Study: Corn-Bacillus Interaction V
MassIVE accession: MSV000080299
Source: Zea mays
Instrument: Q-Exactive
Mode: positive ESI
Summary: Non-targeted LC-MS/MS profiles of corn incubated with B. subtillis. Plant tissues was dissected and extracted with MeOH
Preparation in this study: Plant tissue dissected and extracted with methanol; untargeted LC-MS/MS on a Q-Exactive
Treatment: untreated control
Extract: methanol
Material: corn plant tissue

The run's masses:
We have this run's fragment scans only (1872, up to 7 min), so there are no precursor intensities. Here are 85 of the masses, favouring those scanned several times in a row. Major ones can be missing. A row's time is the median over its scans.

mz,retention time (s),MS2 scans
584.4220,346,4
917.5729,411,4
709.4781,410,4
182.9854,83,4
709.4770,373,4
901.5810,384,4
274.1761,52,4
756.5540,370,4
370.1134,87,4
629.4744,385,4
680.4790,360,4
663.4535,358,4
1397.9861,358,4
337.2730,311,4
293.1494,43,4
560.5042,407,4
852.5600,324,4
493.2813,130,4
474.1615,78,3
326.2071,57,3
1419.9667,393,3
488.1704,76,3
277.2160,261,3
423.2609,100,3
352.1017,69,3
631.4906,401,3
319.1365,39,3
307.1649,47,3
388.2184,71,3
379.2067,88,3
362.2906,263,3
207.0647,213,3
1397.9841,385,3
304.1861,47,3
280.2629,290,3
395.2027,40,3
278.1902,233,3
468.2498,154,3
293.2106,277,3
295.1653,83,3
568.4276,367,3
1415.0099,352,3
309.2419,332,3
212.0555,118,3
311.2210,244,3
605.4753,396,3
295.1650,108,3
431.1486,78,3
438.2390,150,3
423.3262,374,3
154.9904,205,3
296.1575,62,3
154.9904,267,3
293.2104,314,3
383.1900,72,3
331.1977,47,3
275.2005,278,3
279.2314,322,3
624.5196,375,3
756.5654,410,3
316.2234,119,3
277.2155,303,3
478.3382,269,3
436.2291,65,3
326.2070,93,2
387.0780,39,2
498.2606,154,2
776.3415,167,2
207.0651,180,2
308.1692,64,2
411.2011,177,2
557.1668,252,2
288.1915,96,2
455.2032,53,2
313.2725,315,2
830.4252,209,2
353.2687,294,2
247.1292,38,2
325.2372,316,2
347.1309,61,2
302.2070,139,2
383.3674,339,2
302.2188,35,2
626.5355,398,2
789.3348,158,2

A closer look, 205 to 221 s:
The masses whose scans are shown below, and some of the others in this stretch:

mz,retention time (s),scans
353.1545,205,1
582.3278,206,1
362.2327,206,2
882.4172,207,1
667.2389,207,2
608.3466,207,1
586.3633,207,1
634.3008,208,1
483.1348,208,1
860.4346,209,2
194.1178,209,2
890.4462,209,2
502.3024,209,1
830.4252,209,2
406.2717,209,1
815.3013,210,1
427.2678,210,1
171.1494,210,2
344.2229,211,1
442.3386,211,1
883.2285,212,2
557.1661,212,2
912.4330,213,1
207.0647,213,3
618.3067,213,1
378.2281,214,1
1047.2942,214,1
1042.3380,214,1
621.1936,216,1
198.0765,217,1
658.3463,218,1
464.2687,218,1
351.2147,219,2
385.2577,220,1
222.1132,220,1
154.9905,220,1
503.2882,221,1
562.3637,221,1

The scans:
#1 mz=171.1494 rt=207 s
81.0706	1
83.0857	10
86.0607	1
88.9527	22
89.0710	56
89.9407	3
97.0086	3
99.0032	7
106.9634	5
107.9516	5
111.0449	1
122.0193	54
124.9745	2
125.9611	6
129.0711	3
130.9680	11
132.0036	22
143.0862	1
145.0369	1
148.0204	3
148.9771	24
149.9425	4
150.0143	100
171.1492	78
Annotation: Best ion formula, uncertain: C9H19N2O+. This spectrum alone may not be enough to confirm it. Some main peaks are unassigned, so the spectrum may be mixed.

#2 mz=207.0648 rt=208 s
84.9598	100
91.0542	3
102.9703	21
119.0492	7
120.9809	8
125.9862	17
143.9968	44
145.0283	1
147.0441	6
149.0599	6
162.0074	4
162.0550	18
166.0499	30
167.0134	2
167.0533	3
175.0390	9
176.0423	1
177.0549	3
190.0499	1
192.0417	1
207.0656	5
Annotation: Reads as calcium adduct ion (CaC5H15N2O4+).

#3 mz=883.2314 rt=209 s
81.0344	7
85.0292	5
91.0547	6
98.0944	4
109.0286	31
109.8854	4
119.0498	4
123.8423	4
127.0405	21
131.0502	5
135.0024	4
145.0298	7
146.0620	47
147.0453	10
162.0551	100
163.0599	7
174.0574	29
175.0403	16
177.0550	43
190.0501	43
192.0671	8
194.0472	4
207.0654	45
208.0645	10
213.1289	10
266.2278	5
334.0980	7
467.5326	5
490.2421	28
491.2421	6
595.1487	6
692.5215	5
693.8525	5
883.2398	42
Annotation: Small ions: 91.0547 C7H7+, 81.0344 C5H5O+. No formula scored well. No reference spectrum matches.

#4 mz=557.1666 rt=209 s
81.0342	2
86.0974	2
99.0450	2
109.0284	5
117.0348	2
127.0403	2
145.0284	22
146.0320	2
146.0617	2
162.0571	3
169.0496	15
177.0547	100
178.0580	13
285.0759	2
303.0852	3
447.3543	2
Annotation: Composition C28H29O12+; not identified further.
Peak assignments:
- m/z 177.0547 C10H9O3+
- m/z 169.0496 C8H9O4+
- m/z 145.0284 C9H5O2+
- m/z 109.0284 C6H5O2+

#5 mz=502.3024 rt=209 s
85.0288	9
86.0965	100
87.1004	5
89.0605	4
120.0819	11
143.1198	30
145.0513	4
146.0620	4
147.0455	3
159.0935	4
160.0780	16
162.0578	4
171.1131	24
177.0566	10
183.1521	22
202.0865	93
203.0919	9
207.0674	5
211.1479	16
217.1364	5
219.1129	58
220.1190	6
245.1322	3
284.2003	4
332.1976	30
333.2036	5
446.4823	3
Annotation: C26H40N5O5+; most likely C26H39N5O5 as [M+H]+. No structure assigned.
Peak assignments:
- m/z 332.1976 C18H26N3O3+
- m/z 284.2003 C19H26NO+
- m/z 219.1129 C12H15N2O2+
- m/z 211.1479 C16H19+
- m/z 207.0674 C12H7N4+
- m/z 202.0865 C12H12NO2+
- m/z 171.1131 C8H15N2O2+
- m/z 86.0965 C5H12N+
- m/z 85.0288 C4H5O2+

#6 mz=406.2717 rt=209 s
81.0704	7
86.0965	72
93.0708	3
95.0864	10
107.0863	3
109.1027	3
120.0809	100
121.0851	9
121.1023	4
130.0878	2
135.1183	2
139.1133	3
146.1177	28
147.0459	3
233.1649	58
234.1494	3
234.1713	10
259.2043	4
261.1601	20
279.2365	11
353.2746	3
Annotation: C22H36N3O4+; most likely C22H35N3O4 as [M+H]+. No structure assigned. Likely class: Polypeptides.
Peak assignments:
- m/z 261.1601 C15H21N2O2+
- m/z 234.1713 C11H24NO4+
- m/z 233.1649 C14H21N2O+
- m/z 146.1177 C7H16NO2+
- m/z 121.1023 C9H13+
- m/z 120.0809 C8H10N+
- m/z 95.0864 C7H11+
- m/z 86.0965 C5H12N+
- m/z 81.0704 C6H9+

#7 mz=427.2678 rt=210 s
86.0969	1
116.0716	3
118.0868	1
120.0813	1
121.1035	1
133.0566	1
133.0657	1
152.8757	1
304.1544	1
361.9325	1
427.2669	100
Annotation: Small ions: 120.0813 C8H10N+, 118.0868 C5H12NO2+, 116.0716 C5H10NO2+, 86.0969 C5H12N+. Commonly read as 120.0813 (phenylalanine immonium), 86.0969 (leucine or isoleucine immonium), though other structures fit. No formula scored well. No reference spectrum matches.

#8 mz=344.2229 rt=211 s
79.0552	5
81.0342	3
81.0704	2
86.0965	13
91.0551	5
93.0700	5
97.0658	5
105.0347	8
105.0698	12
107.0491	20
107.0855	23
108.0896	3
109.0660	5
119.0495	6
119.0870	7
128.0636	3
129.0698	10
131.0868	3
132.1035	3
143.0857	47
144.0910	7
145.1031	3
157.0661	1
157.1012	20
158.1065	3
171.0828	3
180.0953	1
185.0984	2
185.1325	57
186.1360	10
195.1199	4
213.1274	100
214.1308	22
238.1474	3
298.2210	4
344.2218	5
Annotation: Composition C21H30NO3+; not identified further.
Peak assignments:
- m/z 344.2218 precursor
- m/z 213.1274 C15H17O+
- m/z 185.1325 C14H17+
- m/z 157.1012 C12H13+
- m/z 143.0857 C11H11+
- m/z 129.0698 C10H9+
- m/z 119.0495 C8H7O+
- m/z 107.0855 C8H11+
- m/z 107.0491 C7H7O+
- m/z 105.0698 C8H9+
- m/z 97.0658 C6H9O+
- m/z 93.0700 C7H9+
- m/z 91.0551 C7H7+
- m/z 86.0965 C5H12N+
- m/z 79.0552 C6H7+

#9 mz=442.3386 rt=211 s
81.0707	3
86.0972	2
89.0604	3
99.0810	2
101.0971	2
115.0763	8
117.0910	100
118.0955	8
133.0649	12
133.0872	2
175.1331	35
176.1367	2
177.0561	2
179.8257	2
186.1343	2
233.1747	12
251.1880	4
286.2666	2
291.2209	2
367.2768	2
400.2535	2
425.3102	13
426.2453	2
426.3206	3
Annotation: Likely PPG (7), CC(O)COC(C)COC(C)COC(C)COC(C)COC(C)COC(C)CO (C21H44O8, [M+NH4]+). Likely class: Organooxygen compounds.
Ranked candidates for C21H44O8 [M+NH4]+:
- PPG (7), CC(O)COC(C)COC(C)COC(C)COC(C)COC(C)COC(C)CO: 74%
- CC(O)COCC(C)OCC(C)OCC(C)OCC(C)OCC(C)OCC(C)O: 4%
- other: 22%
Peak assignments:
- m/z 425.3102 C21H45O8+ (loss of NH3)
- m/z 233.1747 C12H25O4+
- m/z 175.1331 C9H19O3+
- m/z 133.0649 C9H9O+
- m/z 117.0910 C6H13O2+
- m/z 115.0763 C6H11O2+

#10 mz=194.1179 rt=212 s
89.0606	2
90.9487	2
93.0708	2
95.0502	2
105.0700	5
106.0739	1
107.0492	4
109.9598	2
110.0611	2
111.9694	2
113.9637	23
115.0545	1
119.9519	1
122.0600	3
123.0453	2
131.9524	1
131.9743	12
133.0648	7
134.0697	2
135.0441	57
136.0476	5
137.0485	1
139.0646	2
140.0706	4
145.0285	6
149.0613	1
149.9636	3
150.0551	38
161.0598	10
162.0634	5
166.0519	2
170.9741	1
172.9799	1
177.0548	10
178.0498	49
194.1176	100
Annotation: C11H16NO2+; most likely C11H15NO2 as [M+H]+. No structure assigned.

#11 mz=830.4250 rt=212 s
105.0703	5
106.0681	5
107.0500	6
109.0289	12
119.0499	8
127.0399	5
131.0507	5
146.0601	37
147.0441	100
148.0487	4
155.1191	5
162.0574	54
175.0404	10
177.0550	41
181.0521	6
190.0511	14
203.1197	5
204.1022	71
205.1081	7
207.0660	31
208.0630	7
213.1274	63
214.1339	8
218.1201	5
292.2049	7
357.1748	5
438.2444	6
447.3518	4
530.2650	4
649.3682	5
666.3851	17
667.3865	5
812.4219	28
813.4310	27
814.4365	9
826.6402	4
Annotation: Small ions: 109.0289 C6H5O2+, 107.0500 C7H7O+, 105.0703 C8H9+. No formula scored well. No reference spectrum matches.

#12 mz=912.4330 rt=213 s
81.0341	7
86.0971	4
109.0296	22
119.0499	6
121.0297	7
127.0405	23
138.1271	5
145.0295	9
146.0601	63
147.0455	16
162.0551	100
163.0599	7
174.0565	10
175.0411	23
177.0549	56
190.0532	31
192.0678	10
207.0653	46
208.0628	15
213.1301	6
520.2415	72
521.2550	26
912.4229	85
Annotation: Small ions: 138.1271 C9H16N+, 81.0341 C5H5O+. No formula scored well. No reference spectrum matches.

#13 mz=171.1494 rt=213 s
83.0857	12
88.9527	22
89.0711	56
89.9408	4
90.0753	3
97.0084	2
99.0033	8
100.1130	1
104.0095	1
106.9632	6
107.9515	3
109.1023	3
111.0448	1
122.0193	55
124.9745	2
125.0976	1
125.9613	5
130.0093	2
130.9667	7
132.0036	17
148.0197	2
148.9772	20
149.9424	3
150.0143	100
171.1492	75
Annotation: Best ion formula, uncertain: C9H19N2O+. This spectrum alone may not be enough to confirm it. Some main peaks are unassigned, so the spectrum may be mixed.

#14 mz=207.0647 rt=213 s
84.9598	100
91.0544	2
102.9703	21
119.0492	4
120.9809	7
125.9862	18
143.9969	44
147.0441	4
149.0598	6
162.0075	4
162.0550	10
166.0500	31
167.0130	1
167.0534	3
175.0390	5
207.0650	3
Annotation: Reads as calcium adduct ion (CaC5H15N2O4+).

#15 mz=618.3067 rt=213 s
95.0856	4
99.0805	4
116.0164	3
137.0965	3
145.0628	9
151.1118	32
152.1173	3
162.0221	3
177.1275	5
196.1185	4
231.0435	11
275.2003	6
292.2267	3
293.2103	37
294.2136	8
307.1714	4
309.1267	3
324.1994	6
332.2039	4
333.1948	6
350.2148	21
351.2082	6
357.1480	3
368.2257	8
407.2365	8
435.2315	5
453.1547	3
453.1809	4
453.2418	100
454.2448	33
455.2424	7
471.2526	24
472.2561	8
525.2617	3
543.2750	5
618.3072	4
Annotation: Best ion formula, uncertain: C28H48N3O10S+.
Ranked candidates for C28H47N3O10S [M+H]+:
- CCCCCC(O)C(C=CC(=O)CCCCCCCC(=O)O)SCC(NC(=O)CCC(N)C(=O)O)C(=O)NCC(=O)O (in silico): 13%
- other: 87%
Peak assignments:
- m/z 618.3072 precursor
- m/z 543.2750 C26H43N2O8S+ (loss of C2H5NO2)
- m/z 471.2526 C23H39N2O6S+
- m/z 453.1809 C19H33O10S+
- m/z 350.2148 C20H32NO2S+
- m/z 333.1948 C22H25N2O+
- m/z 332.2039 C20H30NOS+
- m/z 324.1994 C18H30NO2S+
- m/z 293.2103 C18H29O3+
- m/z 275.2003 C18H27O2+
- m/z 196.1185 C7H18NO5+
- m/z 177.1275 C12H17O+
- m/z 151.1118 C10H15O+
- m/z 99.0805 C6H11O+

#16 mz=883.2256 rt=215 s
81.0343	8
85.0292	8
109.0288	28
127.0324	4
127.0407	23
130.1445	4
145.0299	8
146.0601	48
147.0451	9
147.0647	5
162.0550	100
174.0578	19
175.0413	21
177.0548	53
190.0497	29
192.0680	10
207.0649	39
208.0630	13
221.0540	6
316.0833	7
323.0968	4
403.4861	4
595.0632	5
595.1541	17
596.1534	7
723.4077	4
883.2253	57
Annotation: Small ions: 109.0288 C6H5O2+, 85.0292 C4H5O2+, 81.0343 C5H5O+. No formula scored well. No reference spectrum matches.

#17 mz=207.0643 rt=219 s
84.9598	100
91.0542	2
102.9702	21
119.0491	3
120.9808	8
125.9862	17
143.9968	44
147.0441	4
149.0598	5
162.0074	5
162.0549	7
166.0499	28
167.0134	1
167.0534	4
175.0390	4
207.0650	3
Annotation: Reads as calcium adduct ion (CaC5H15N2O4+).

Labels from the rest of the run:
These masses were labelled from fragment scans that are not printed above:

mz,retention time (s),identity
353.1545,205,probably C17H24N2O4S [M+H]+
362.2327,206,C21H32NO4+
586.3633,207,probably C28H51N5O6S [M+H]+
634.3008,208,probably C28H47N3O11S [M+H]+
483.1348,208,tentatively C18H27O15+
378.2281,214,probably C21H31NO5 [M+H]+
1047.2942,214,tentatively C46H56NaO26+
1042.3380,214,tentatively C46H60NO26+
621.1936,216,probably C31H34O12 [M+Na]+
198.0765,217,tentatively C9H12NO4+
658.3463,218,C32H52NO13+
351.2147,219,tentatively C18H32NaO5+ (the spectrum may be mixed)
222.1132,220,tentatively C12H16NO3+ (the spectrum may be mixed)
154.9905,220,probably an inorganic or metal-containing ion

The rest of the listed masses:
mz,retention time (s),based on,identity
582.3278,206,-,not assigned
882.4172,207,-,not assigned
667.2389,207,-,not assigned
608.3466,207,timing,probably [M+Na]+ of the molecule that gives 586.3633 (C28H51N5O6S)
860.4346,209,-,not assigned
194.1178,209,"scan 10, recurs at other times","probably C11H15NO2 [M+H]+ (perhaps background, or a peak's tail)"
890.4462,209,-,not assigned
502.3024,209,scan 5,probably C26H39N5O5 [M+H]+
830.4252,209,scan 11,not assigned
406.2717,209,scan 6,probably C22H35N3O4 [M+H]+
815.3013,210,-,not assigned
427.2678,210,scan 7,not assigned
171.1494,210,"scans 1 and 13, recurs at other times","tentatively C9H19N2O+ (the spectrum may be mixed) (perhaps background, or a peak's tail)"
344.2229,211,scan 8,C21H30NO3+
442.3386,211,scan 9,"likely PPG (7), C21H44O8 [M+NH4]+, usually a lab contaminant"
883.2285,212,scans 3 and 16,not assigned
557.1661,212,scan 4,C28H29O12+
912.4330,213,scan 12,not assigned
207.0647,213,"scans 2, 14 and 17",probably a calcium adduct ion
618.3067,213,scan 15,tentatively C28H48N3O10S+
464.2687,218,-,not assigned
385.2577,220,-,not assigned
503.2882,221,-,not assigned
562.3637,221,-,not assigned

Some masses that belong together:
- At 207 s, 2 masses probably come from one molecule, C28H51N5O6S: 586.3633 [M+H]+ and 608.3466 [M+Na]+.